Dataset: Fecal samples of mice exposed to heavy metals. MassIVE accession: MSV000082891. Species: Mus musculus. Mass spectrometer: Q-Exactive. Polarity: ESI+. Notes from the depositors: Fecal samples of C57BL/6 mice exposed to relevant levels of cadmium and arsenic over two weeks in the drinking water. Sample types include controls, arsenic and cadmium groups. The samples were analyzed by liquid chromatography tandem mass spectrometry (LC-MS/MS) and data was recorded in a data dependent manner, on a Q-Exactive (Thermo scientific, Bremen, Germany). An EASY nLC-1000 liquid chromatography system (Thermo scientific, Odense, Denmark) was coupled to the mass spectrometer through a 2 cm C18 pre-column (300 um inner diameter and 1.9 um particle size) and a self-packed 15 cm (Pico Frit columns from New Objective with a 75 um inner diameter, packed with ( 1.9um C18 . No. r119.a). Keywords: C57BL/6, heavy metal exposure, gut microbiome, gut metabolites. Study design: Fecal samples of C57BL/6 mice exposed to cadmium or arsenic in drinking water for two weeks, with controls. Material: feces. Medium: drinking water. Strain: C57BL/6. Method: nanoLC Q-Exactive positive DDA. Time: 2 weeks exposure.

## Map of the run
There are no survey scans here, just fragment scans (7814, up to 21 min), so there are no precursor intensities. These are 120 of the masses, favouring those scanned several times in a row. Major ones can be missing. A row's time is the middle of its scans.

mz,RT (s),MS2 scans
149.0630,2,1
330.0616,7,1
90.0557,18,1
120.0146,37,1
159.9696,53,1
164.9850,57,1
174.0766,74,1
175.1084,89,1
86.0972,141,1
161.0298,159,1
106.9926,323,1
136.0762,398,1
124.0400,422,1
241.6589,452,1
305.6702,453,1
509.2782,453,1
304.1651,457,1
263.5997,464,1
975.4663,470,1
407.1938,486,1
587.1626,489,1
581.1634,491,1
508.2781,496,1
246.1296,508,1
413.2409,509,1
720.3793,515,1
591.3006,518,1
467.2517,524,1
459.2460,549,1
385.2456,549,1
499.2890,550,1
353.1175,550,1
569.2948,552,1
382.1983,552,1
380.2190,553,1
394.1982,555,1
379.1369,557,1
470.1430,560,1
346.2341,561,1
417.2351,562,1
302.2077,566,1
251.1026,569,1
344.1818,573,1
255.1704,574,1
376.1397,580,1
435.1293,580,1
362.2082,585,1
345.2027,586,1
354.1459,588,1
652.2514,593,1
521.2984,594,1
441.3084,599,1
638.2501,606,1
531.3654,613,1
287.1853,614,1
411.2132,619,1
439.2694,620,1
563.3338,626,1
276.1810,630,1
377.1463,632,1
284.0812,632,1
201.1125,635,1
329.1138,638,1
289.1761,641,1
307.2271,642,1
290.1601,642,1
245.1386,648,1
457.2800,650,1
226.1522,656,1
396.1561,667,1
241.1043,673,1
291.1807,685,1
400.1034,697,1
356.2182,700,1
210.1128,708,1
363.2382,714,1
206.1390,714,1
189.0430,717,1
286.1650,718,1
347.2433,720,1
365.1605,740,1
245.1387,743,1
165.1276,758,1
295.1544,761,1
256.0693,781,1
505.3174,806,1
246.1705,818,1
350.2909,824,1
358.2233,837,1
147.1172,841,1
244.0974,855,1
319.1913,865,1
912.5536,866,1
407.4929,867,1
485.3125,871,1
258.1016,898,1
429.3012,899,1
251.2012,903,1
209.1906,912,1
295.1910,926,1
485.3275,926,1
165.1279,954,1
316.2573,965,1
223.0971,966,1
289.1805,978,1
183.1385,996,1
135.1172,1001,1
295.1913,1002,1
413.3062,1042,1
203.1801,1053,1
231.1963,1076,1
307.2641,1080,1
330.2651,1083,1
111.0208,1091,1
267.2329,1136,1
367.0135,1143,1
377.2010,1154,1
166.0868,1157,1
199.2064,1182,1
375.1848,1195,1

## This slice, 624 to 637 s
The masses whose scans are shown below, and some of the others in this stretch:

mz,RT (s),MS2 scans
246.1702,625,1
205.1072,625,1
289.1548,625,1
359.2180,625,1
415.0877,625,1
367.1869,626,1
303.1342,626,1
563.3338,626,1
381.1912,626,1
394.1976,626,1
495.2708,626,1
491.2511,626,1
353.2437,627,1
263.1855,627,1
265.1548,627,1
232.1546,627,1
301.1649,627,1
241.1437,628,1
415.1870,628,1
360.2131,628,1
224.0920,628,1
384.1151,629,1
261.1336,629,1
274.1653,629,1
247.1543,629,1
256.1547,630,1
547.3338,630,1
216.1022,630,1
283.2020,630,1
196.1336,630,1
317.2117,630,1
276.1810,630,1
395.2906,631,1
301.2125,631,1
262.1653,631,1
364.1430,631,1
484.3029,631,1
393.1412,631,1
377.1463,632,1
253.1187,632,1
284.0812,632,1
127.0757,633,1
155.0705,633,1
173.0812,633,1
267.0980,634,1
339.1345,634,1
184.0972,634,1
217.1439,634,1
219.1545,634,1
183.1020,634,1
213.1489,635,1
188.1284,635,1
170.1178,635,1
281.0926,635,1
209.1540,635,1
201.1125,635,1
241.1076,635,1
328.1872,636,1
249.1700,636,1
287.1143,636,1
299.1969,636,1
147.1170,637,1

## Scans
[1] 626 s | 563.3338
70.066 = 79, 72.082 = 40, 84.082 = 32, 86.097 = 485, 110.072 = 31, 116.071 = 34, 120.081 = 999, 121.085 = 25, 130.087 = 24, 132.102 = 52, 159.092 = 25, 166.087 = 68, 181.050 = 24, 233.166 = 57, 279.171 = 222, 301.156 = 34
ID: Small ions: 120.081 C8H10N+, 86.097 C5H12N+, 70.066 C4H8N+. Possible markers: 120.081 (phenylalanine immonium). Candidate ion formulas, none certain: C30H47N2O8+, score 0.48.

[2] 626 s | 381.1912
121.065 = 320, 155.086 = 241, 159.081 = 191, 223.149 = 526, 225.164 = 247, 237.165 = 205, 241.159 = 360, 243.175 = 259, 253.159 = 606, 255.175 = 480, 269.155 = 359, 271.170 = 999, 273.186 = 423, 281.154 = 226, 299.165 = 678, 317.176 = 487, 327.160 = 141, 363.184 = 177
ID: Likely formula C20H28O7 ([M+H]+, ion C20H29O7+). Estimated probability 0.97. Class: Prenol lipids.
Peak formulas, by exact mass: 121.065: C8H9O+; 155.086: C12H11+; 159.081: C11H11O+; 223.149: C17H19+; 225.164: C17H21+; 237.165: C18H21+; 241.159: C17H21O+; 243.175: C17H23O+; 253.159: C18H21O+; 255.175: C18H23O+; 269.155: C18H21O2+; 271.170: C18H23O2+; 273.186: C18H25O2+; 281.154: C19H21O2+; 299.165: C19H23O3+; 317.176: C19H25O4+ loss of CH2O2 + H2O; 327.160: C20H23O4+ loss of 3 H2O

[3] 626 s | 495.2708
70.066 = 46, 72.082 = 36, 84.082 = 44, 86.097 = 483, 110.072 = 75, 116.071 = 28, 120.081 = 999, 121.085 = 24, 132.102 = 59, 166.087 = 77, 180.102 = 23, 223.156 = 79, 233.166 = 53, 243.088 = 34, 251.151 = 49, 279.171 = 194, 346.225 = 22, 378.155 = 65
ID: Small ions: 120.081 C8H10N+, 110.072 C5H8N3+, 86.097 C5H12N+. Possible markers: 120.081 (phenylalanine immonium).

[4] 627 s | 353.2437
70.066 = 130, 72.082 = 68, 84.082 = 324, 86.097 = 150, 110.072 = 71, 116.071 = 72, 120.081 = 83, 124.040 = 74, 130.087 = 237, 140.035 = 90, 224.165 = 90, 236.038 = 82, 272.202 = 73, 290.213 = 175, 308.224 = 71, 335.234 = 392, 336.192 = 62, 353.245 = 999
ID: Best formula C19H32N2O4 as [M+H]+; not identified further.
Peak formulas, by exact mass: 70.066: C4H8N+; 72.082: C4H10N+; 84.082: C5H10N+; 86.097: C5H12N+; 116.071: C5H10NO2+; 120.081: C8H10N+; 124.040: C6H6NO2+; 130.087: C6H12NO2+; 140.035: C6H6NO3+; 224.165: C13H22NO2+; 272.202: C18H26NO+; 290.213: C18H28NO2+ loss of CH5NO2; 308.224: C18H30NO3+ loss of CH3NO; 335.234: C19H31N2O3+ loss of H2O; 353.245: precursor

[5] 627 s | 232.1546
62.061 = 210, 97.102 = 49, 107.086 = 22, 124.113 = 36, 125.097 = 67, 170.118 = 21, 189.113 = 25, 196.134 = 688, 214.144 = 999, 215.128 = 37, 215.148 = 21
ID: Ion formula C11H22NO4+; adduct and structure open. Estimated probability 1.00. Class: Hydroxy acids and derivatives.
Peak formulas, by exact mass: 62.061: C2H8NO+; 97.102: C7H13+; 125.097: C8H13O+; 196.134: C11H18NO2+ loss of 2 H2O; 214.144: C11H20NO3+ loss of H2O

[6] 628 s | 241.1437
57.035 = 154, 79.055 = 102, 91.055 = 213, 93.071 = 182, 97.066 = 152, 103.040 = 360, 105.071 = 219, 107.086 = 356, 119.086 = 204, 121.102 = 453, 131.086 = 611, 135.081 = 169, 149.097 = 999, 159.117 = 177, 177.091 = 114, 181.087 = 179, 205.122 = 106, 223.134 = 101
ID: Likely formula C13H20O4 ([M+H]+, ion C13H21O4+). Estimated probability 0.94.
Peak formulas, by exact mass: 57.035: C3H5O+; 79.055: C6H7+; 91.055: C7H7+; 93.071: C7H9+; 97.066: C6H9O+; 103.040: C4H7O3+; 105.071: C8H9+; 107.086: C8H11+; 119.086: C9H11+; 121.102: C9H13+; 131.086: C10H11+; 135.081: C9H11O+; 149.097: C10H13O+ loss of C3H8O3; 159.117: C12H15+; 177.091: C11H13O2+; 181.087: C10H13O3+ loss of C3H8O; 205.122: C13H17O2+ loss of 2 H2O; 223.134: C13H19O3+ loss of H2O

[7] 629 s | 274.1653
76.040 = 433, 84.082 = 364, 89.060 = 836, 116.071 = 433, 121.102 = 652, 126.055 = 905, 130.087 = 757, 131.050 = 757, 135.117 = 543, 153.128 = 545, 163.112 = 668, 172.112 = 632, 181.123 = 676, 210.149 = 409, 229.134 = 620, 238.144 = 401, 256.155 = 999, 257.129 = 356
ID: Tentative composition C13H24NO5+. Estimated probability 0.83.
Peak formulas, by exact mass: 76.040: C2H6NO2+; 84.082: C5H10N+; 89.060: C4H9O2+; 116.071: C5H10NO2+; 121.102: C9H13+; 126.055: C6H8NO2+; 130.087: C6H12NO2+; 131.050: C9H7O+; 135.117: C10H15+; 153.128: C10H17O+; 163.112: C11H15O+; 172.112: C12H14N+; 181.123: C11H17O2+ loss of C2H7NO3; 210.149: C12H20NO2+ loss of CH2O2 + H2O; 238.144: C13H20NO3+ loss of 2 H2O; 256.155: C13H22NO4+ loss of H2O

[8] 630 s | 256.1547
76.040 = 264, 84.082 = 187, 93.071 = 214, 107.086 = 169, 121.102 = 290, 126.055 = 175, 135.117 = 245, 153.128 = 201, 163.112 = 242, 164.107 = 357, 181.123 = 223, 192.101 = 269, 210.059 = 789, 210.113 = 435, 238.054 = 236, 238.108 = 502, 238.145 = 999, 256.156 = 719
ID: Ion formula C13H22NO4+; adduct and structure open. Estimated probability 0.94. Class: Carboxylic acids and derivatives.
Peak formulas, by exact mass: 76.040: C2H6NO2+; 84.082: C5H10N+; 93.071: C7H9+; 107.086: C8H11+; 121.102: C9H13+; 126.055: C6H8NO2+; 135.117: C10H15+; 153.128: C10H17O+; 163.112: C11H15O+ loss of C2H7NO3; 164.107: C10H14NO+ loss of C3H8O3; 181.123: C11H17O2+ loss of C2H5NO2; 210.113: C11H16NO3+ loss of C2H6O; 238.145: C13H20NO3+ loss of H2O; 256.156: precursor

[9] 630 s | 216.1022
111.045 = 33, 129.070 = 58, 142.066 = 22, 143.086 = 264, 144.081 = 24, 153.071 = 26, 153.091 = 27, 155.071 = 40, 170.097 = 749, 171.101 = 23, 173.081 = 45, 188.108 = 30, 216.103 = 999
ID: Likely formula C13H13NO2 ([M+H]+, ion C13H14NO2+). Estimated probability 0.84.
Peak formulas, by exact mass: 111.045: C6H7O2+; 129.070: C10H9+ loss of C3H5NO2; 143.086: C11H11+ loss of C2H3NO2; 170.097: C12H12N+ loss of CH2O2; 188.108: C12H14NO+ loss of CO; 216.103: precursor

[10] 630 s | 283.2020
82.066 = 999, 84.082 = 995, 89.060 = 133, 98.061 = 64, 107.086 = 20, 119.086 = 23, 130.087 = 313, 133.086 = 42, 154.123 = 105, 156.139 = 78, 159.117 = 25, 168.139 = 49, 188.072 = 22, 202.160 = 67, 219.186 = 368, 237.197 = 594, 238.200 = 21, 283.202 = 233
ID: Ion formula C15H27N2O3+; adduct and structure open. Estimated probability 0.96. Class: Carboxylic acids and derivatives.
Peak formulas, by exact mass: 82.066: C5H8N+; 84.082: C5H10N+; 98.061: C5H8NO+; 130.087: C6H12NO2+; 154.123: C9H16NO+; 156.139: C9H18NO+; 168.139: C10H18NO+; 202.160: C14H20N+; 219.186: C14H23N2+ loss of CH2O2 + H2O; 237.197: C14H25N2O+ loss of CH2O2; 283.202: precursor

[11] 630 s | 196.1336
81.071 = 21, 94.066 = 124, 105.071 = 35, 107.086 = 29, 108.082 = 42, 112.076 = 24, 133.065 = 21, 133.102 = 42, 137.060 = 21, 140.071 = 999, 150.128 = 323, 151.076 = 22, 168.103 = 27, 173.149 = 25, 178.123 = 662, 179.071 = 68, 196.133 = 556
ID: Ion formula C11H18NO2+; adduct and structure open. Possibly formed in the source. Estimated probability 1.00.
Peak formulas, by exact mass: 94.066: C6H8N+; 108.082: C7H10N+ loss of C4H8O2; 133.102: C10H13+ loss of CH5NO2; 140.071: C7H10NO2+ loss of C4H8; 150.128: C10H16N+ loss of CH2O2; 178.123: C11H16NO+ loss of H2O; 196.133: precursor

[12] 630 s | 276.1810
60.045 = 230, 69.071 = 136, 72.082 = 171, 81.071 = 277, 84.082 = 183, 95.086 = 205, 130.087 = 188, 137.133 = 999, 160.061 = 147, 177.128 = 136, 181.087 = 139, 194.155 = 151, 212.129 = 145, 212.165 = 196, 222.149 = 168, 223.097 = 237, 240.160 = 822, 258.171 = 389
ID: Likely formula C13H25NO5 ([M+H]+, ion C13H26NO5+). Estimated probability 0.81.
Peak formulas, by exact mass: 60.045: C2H6NO+; 69.071: C5H9+; 72.082: C4H10N+; 81.071: C6H9+; 84.082: C5H10N+; 95.086: C7H11+; 130.087: C6H12NO2+; 137.133: C10H17+; 160.061: C6H10NO4+; 177.128: C12H17O+; 181.087: C10H13O3+; 194.155: C12H20NO+; 212.129: C11H18NO3+; 212.165: C12H22NO2+ loss of CH2O2 + H2O; 222.149: C13H20NO2+ loss of 3 H2O; 240.160: C13H22NO3+ loss of 2 H2O; 258.171: C13H24NO4+ loss of H2O

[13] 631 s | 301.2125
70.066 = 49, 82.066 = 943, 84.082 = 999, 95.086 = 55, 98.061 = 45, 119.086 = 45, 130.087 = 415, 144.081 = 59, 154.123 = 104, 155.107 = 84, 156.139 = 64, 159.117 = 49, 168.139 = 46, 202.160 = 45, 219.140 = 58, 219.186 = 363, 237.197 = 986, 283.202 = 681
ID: Likely formula C15H28N2O4 ([M+H]+, ion C15H29N2O4+). Estimated probability 0.84. Class: Carboxylic acids and derivatives.
Peak formulas, by exact mass: 70.066: C4H8N+; 82.066: C5H8N+; 84.082: C5H10N+; 95.086: C7H11+; 98.061: C5H8NO+; 119.086: C9H11+; 130.087: C6H12NO2+; 144.081: C10H10N+; 154.123: C9H16NO+; 155.107: C9H15O2+; 156.139: C9H18NO+; 159.117: C12H15+; 168.139: C10H18NO+; 202.160: C14H20N+; 219.140: C14H19O2+; 219.186: C14H23N2+; 237.197: C14H25N2O+ loss of CH2O2 + H2O; 283.202: C15H27N2O3+ loss of H2O

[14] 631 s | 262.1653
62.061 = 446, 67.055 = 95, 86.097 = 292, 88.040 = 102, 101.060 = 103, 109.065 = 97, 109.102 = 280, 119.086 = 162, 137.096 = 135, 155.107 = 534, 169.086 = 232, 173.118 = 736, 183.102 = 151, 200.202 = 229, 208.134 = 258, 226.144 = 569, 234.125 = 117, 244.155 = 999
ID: Likely formula C12H23NO5 ([M+H]+, ion C12H24NO5+). Estimated probability 0.94.
Peak formulas, by exact mass: 62.061: C2H8NO+; 67.055: C5H7+; 86.097: C5H12N+; 88.040: C3H6NO2+; 101.060: C5H9O2+; 109.065: C7H9O+; 109.102: C8H13+; 119.086: C9H11+; 137.096: C9H13O+; 155.107: C9H15O2+; 169.086: C9H13O3+; 173.118: C9H17O3+ loss of C3H7NO2; 183.102: C10H15O3+; 208.134: C12H18NO2+ loss of 3 H2O; 226.144: C12H20NO3+ loss of 2 H2O; 244.155: C12H22NO4+ loss of H2O

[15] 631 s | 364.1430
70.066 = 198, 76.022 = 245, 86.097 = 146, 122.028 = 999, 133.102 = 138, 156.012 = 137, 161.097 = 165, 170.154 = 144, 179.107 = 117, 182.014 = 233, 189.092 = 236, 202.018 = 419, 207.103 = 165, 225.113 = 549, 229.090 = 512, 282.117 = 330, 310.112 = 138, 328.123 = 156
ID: Likely formula C15H25NO7S ([M+H]+, ion C15H26NO7S+). Estimated probability 0.94. Class: Carboxylic acids and derivatives.
Peak formulas, by exact mass: 70.066: C4H8N+; 76.022: C2H6NS+; 86.097: C5H12N+; 122.028: C3H8NO2S+; 133.102: C10H13+; 156.012: C6H6NO2S+; 161.097: C11H13O+; 170.154: C10H20NO+; 179.107: C11H15O2+; 182.014: C4H8NO5S+; 189.092: C12H13O2+; 202.018: C7H8NO4S+; 207.103: C12H15O3+; 225.113: C12H17O4+; 229.090: C11H17O3S+; 282.117: C14H20NO3S+; 310.112: C15H20NO4S+ loss of 3 H2O; 328.123: C15H22NO5S+ loss of 2 H2O

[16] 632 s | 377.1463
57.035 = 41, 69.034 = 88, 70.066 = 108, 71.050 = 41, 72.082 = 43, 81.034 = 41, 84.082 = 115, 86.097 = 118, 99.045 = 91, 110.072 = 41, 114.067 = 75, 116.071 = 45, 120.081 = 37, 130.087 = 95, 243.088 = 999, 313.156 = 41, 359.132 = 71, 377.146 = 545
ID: [M+H]+ of C17H20N4O6. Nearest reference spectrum Riboflavin, Cc1cc2nc3c(=O)[nH]c(=O)nc-3n(CC(O)C(O)C(O)CO)c2cc1C; the fit is partial, so an isomer is as likely. Class: Organoheterocyclic compounds > Pteridines and derivatives.
Peak formulas, by exact mass: 57.035: C3H5O+; 69.034: C4H5O+; 71.050: C4H7O+; 81.034: C5H5O+; 99.045: C5H7O2+; 377.146: precursor

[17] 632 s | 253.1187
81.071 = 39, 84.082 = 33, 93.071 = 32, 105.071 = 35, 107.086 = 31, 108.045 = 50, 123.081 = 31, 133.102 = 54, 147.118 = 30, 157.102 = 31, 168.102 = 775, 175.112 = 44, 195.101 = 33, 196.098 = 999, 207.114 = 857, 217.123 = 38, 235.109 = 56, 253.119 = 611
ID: Likely formula C12H16N2O4 ([M+H]+, ion C12H17N2O4+). Estimated probability 0.97. Class: Carboxylic acids and derivatives.
Peak formulas, by exact mass: 108.045: C6H6NO+; 133.102: C10H13+; 168.102: C9H14NO2+ loss of C3H3NO2; 196.098: C10H14NO3+ loss of C2H3NO; 207.114: C11H15N2O2+ loss of CH2O2; 235.109: C12H15N2O3+ loss of H2O; 253.119: precursor
Chance of each structure for C12H16N2O4 [M+H]+: CCCCc1cnc(C(=O)NCC(=O)O)c(O)c1 (in silico) 0.11; CC(O)CCc1ccc(C(=O)NCC(=O)O)nc1 (in silico) 0.03; not listed 0.86

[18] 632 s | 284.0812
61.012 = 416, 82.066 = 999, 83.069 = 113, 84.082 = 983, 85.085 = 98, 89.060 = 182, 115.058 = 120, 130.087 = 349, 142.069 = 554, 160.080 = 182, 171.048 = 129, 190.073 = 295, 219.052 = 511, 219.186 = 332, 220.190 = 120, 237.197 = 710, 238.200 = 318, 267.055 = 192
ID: Losses from the precursor: NH3 to 267.055. Small ions: 89.060 C4H9O2+, 84.082 C5H10N+, 82.066 C5H8N+. Possible markers: 89.060 (polyethylene glycol unit), 84.082 (lysine or pipecolate immonium).

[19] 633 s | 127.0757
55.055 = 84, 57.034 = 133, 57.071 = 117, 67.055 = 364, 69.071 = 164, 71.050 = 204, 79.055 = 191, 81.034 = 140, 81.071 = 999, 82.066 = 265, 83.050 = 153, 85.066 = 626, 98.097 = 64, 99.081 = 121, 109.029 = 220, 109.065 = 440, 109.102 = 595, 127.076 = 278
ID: Ion formula C7H11O2+; adduct and structure open. Estimated probability 1.00.
Peak formulas, by exact mass: 55.055: C4H7+ loss of C3H4O2; 57.034: C3H5O+ loss of C4H6O; 57.071: C4H9+ loss of C3H2O2; 67.055: C5H7+ loss of C2H4O2; 69.071: C5H9+ loss of C2H2O2; 71.050: C4H7O+ loss of C3H4O; 79.055: C6H7+ loss of CH4O2; 81.034: C5H5O+ loss of C2H6O; 81.071: C6H9+ loss of CH2O2; 83.050: C5H7O+ loss of C2H4O; 85.066: C5H9O+ loss of C2H2O; 99.081: C6H11O+ loss of CO; 109.065: C7H9O+ loss of H2O; 127.076: precursor

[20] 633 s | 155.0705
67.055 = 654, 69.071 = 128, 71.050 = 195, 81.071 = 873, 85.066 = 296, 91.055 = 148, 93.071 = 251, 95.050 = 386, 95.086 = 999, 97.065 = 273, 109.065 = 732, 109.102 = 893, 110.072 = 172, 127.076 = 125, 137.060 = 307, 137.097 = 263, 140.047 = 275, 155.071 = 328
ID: Ion formula C8H11O3+; adduct and structure open. Possibly formed in the source. Estimated probability 1.00.
Peak formulas, by exact mass: 67.055: C5H7+ loss of C3H4O3; 69.071: C5H9+ loss of C3H2O3; 71.050: C4H7O+ loss of C4H4O2; 81.071: C6H9+ loss of C2H2O3; 85.066: C5H9O+ loss of C3H2O2; 91.055: C7H7+ loss of CH2O2 + H2O; 93.071: C7H9+ loss of CH2O3; 95.050: C6H7O+ loss of C2H4O2; 97.065: C6H9O+ loss of C2H2O2; 109.065: C7H9O+ loss of CH2O2; 127.076: C7H11O2+ loss of CO; 137.060: C8H9O2+ loss of H2O; 140.047: C7H8O3+•; 155.071: precursor

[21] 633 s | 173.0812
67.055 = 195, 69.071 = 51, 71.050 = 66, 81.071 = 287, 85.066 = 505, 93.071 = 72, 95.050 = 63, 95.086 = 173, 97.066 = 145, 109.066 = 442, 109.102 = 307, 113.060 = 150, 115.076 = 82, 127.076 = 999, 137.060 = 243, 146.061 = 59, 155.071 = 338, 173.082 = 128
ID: Ion formula C8H13O4+; adduct and structure open. Possibly formed in the source. Estimated probability 1.00.
Peak formulas, by exact mass: 67.055: C5H7+; 69.071: C5H9+; 71.050: C4H7O+; 81.071: C6H9+ loss of C2H4O4; 85.066: C5H9O+ loss of C3H4O3; 93.071: C7H9+ loss of CH4O4; 95.050: C6H7O+ loss of C2H6O3; 95.086: C7H11+ loss of CH2O4; 97.066: C6H9O+ loss of C2H4O3; 109.066: C7H9O+ loss of CH2O2 + H2O; 113.060: C6H9O2+ loss of C2H4O2; 115.076: C6H11O2+ loss of C2H2O2; 127.076: C7H11O2+ loss of CH2O2; 137.060: C8H9O2+ loss of 2 H2O; 155.071: C8H11O3+ loss of H2O; 173.082: precursor

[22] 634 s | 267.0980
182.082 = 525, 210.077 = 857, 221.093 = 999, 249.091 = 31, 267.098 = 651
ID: Likely formula C12H14N2O5 ([M+H]+, ion C12H15N2O5+). Estimated probability 0.94. Class: Carboxylic acids and derivatives.
Peak formulas, by exact mass: 182.082: C9H12NO3+ loss of C3H3NO2; 210.077: C10H12NO4+ loss of C2H3NO; 221.093: C11H13N2O3+ loss of CH2O2; 267.098: precursor
Chance of each structure for C12H14N2O5 [M+H]+: O=C(O)CCCc1ccc(C(=O)NCC(=O)O)nc1 (in silico) 0.19; not listed 0.81

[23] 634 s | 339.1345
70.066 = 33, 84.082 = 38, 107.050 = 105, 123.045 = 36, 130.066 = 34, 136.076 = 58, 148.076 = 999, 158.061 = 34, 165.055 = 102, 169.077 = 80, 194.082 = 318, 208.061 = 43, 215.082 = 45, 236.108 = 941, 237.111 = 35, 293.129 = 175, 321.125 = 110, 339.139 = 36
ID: Likely formula C19H18N2O4 ([M+H]+, ion C19H19N2O4+). Estimated probability 0.87. Class: Carboxylic acids and derivatives.
Peak formulas, by exact mass: 107.050: C7H7O+; 136.076: C8H10NO+; 148.076: C9H10NO+; 165.055: C9H9O3+; 169.077: C11H9N2+; 194.082: C10H12NO3+; 208.061: C10H10NO4+; 215.082: C12H11N2O2+; 236.108: C16H14NO+; 293.129: C18H17N2O2+ loss of CH2O2; 321.125: C19H17N2O3+ loss of H2O; 339.139: precursor
Chance of each structure for C19H18N2O4 [M+H]+: O=C(CNC(Cc1ccc(O)cc1)C(=O)O)c1c[nH]c2ccccc12 (in silico) 0.11; not listed 0.89

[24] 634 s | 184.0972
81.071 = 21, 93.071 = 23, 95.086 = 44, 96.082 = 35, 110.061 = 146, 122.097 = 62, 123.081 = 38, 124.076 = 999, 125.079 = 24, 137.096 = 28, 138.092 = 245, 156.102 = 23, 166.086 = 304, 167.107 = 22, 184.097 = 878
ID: Ion formula C9H14NO3+; adduct and structure open. Estimated probability 1.00.
Peak formulas, by exact mass: 95.086: C7H11+ loss of C2H3NO3; 110.061: C6H8NO+ loss of C3H6O2; 122.097: C8H12N+ loss of CH2O3; 124.076: C7H10NO+ loss of C2H4O2; 138.092: C8H12NO+ loss of CH2O2; 166.086: C9H12NO2+ loss of H2O; 184.097: precursor

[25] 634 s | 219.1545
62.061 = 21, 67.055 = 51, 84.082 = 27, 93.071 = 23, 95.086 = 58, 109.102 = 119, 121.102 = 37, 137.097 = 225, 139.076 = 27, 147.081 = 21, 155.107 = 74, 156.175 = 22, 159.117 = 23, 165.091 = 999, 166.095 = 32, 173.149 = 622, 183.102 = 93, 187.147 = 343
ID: Losses from the precursor: CH2O2 to 173.149.

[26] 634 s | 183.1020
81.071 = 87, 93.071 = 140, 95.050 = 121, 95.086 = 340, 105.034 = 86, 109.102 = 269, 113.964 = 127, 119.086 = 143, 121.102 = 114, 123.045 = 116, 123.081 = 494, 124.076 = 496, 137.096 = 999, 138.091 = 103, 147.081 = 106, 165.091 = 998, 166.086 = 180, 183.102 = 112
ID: Ion formula C10H15O3+; adduct and structure open. Estimated probability 1.00.
Peak formulas, by exact mass: 81.071: C6H9+; 93.071: C7H9+ loss of C3H6O3; 95.050: C6H7O+ loss of C4H8O2; 95.086: C7H11+ loss of C3H4O3; 105.034: C7H5O+; 109.102: C8H13+ loss of C2H2O3; 119.086: C9H11+ loss of CH2O2 + H2O; 121.102: C9H13+ loss of CH2O3; 123.045: C7H7O2+ loss of C3H8O; 123.081: C8H11O+ loss of C2H4O2; 137.096: C9H13O+ loss of CH2O2; 147.081: C10H11O+ loss of 2 H2O; 165.091: C10H13O2+ loss of H2O; 183.102: precursor

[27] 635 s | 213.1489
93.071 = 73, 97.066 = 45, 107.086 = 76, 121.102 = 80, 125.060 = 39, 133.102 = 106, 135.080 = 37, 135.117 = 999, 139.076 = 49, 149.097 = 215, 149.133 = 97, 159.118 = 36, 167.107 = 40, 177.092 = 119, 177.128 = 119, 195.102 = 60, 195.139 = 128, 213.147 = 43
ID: Ion formula C12H21O3+; adduct and structure open. Possibly formed in the source. Estimated probability 1.00.
Peak formulas, by exact mass: 93.071: C7H9+; 97.066: C6H9O+; 107.086: C8H11+; 121.102: C9H13+ loss of C3H8O3; 133.102: C10H13+; 135.117: C10H15+ loss of C2H6O3; 139.076: C8H11O2+ loss of C4H10O; 149.097: C10H13O+; 149.133: C11H17+ loss of CH2O2 + H2O; 167.107: C10H15O2+ loss of C2H6O; 177.128: C12H17O+ loss of 2 H2O; 195.139: C12H19O2+ loss of H2O; 213.147: precursor

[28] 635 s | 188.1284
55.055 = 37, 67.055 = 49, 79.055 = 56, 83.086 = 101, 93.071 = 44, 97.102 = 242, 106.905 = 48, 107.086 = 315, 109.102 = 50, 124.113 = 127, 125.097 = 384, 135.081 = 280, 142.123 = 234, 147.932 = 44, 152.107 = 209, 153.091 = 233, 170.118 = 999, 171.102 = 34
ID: [M+H]+ of C9H17NO3; best candidate, uncertain: 9-amino-9-oxononanoic acid, NC(=O)CCCCCCCC(=O)O. Estimated probability 0.53. Class: Fatty Acyls.
Peak formulas, by exact mass: 67.055: C5H7+; 79.055: C6H7+; 83.086: C6H11+; 93.071: C7H9+; 97.102: C7H13+ loss of C2H5NO3; 107.086: C8H11+; 109.102: C8H13+ loss of CH5NO3; 124.113: C8H14N+ loss of CH2O2 + H2O; 125.097: C8H13O+ loss of CH5NO2; 135.081: C9H11O+ loss of 2 H2O + NH3; 142.123: C8H16NO+ loss of CH2O2; 152.107: C9H14NO+ loss of 2 H2O; 153.091: C9H13O2+ loss of H2O + NH3; 170.118: C9H16NO2+ loss of H2O
Chance of each structure for C9H17NO3 [M+H]+: 9-amino-9-oxononanoic acid, NC(=O)CCCCCCCC(=O)O 0.53; 8-amino-7-oxononanoic acid, CC(N)C(=O)CCCCCC(=O)O 0.07; 8-amino-2-methyl-8-oxooctanoic acid, CC(CCCCCC(N)=O)C(=O)O 0.05; not listed 0.35

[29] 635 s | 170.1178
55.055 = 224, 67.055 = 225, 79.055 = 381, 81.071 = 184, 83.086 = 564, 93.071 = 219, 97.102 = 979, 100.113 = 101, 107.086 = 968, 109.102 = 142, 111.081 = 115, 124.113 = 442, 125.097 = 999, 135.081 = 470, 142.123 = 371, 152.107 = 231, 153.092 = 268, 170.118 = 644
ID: Comes out with scan 28, and the two masses fit one molecule, C9H17NO3, as [M+H]+ there and [M+H-H2O]+ here. That would make the ion C9H16NO2+.
Peak formulas, by exact mass: 55.055: C4H7+; 67.055: C5H7+; 79.055: C6H7+ loss of C3H9NO2; 81.071: C6H9+ loss of C3H7NO2; 83.086: C6H11+ loss of C3H5NO2; 93.071: C7H9+ loss of C2H7NO2; 97.102: C7H13+ loss of C2H3NO2; 100.113: C6H14N+ loss of C3H2O2; 107.086: C8H11+ loss of CH5NO2; 109.102: C8H13+ loss of CH3NO2; 111.081: C7H11O+ loss of C2H5NO; 124.113: C8H14N+ loss of CH2O2; 125.097: C8H13O+ loss of CH3NO; 135.081: C9H11O+ loss of H2O + NH3; 142.123: C8H16NO+ loss of CO; 152.107: C9H14NO+ loss of H2O; 153.092: C9H13O2+ loss of NH3; 170.118: precursor

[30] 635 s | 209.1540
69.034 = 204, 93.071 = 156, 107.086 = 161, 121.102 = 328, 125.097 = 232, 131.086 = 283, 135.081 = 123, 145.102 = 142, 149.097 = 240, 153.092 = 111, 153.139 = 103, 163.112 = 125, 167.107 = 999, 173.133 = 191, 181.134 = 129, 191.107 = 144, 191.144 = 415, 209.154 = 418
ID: Ion formula C13H21O2+; adduct and structure open. Estimated probability 1.00.
Peak formulas, by exact mass: 69.034: C4H5O+; 93.071: C7H9+; 107.086: C8H11+; 121.102: C9H13+ loss of C4H8O2; 125.097: C8H13O+ loss of C5H8O; 131.086: C10H11+; 135.081: C9H11O+ loss of C4H10O; 145.102: C11H13+; 149.097: C10H13O+ loss of C3H8O; 153.092: C9H13O2+ loss of C4H8; 163.112: C11H15O+ loss of C2H6O; 167.107: C10H15O2+ loss of C3H6; 173.133: C13H17+ loss of 2 H2O; 191.144: C13H19O+ loss of H2O; 209.154: precursor

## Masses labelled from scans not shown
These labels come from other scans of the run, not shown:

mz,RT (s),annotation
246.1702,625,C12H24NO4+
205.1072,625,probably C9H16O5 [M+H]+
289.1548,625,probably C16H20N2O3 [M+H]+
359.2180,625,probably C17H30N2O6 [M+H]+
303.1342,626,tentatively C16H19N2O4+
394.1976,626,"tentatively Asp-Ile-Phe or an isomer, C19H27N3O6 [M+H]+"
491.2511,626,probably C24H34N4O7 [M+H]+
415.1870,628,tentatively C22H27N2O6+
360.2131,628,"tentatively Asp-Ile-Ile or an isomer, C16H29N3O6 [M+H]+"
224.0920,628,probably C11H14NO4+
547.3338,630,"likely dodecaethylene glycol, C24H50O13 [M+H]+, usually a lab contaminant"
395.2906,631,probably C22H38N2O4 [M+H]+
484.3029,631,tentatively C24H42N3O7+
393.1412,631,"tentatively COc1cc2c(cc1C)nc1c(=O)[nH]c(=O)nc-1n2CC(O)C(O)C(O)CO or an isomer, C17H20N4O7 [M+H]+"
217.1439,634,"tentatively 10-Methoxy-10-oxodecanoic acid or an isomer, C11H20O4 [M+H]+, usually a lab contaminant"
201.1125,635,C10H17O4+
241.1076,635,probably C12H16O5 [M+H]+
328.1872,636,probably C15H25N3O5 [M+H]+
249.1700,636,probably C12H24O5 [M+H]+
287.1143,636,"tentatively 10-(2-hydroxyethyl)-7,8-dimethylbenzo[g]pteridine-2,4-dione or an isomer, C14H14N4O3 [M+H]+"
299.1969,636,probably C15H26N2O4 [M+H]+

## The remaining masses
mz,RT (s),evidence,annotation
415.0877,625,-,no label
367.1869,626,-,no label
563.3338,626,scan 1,no label
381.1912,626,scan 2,probably C20H28O7 [M+H]+
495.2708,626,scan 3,no label
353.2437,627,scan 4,probably C19H32N2O4 [M+H]+
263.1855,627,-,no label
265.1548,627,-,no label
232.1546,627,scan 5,C11H22NO4+
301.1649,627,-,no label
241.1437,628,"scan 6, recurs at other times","probably C13H20O4 [M+H]+ (perhaps background, or a peak's tail)"
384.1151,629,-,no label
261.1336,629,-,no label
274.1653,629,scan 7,tentatively C13H24NO5+
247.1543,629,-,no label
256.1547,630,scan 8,C13H22NO4+
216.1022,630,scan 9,probably C13H13NO2 [M+H]+
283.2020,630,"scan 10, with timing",probably [M+H-H2O]+ of the molecule that gives 301.2125 (C15H28N2O4)
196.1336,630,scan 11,C11H18NO2+
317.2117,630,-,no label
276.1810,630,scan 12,probably C13H25NO5 [M+H]+
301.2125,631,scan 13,probably C15H28N2O4 [M+H]+
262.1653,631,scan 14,probably C12H23NO5 [M+H]+
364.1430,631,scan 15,probably C15H25NO7S [M+H]+
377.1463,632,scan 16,"tentatively Riboflavin or an isomer, C17H20N4O6 [M+H]+"
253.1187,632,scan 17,probably C12H16N2O4 [M+H]+
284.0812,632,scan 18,no label
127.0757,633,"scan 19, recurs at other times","C7H11O2+ (perhaps background, or a peak's tail)"
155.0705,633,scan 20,C8H11O3+
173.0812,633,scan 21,C8H13O4+
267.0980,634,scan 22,probably C12H14N2O5 [M+H]+
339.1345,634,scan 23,probably C19H18N2O4 [M+H]+
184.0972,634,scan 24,C9H14NO3+
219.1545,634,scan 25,no label
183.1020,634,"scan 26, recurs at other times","C10H15O3+ (perhaps background, or a peak's tail)"
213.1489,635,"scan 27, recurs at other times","C12H21O3+ (perhaps background, or a peak's tail)"
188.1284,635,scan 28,"tentatively 9-amino-9-oxononanoic acid, C9H17NO3 [M+H]+"
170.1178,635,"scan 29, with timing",probably [M+H-H2O]+ of the molecule that gives 188.1284 (tentatively 9-amino-9-oxononanoic acid)
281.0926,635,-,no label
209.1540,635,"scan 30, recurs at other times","C13H21O2+ (perhaps background, or a peak's tail)"
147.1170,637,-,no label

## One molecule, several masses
- At 631 s, 2 masses probably come from one molecule, C15H28N2O4: 301.2125 [M+H]+ and 283.2020 [M+H-H2O]+.
- At 635 s, 2 masses probably come from one molecule, tentatively 9-amino-9-oxononanoic acid (C9H17NO3): 188.1284 [M+H]+ and 170.1178 [M+H-H2O]+.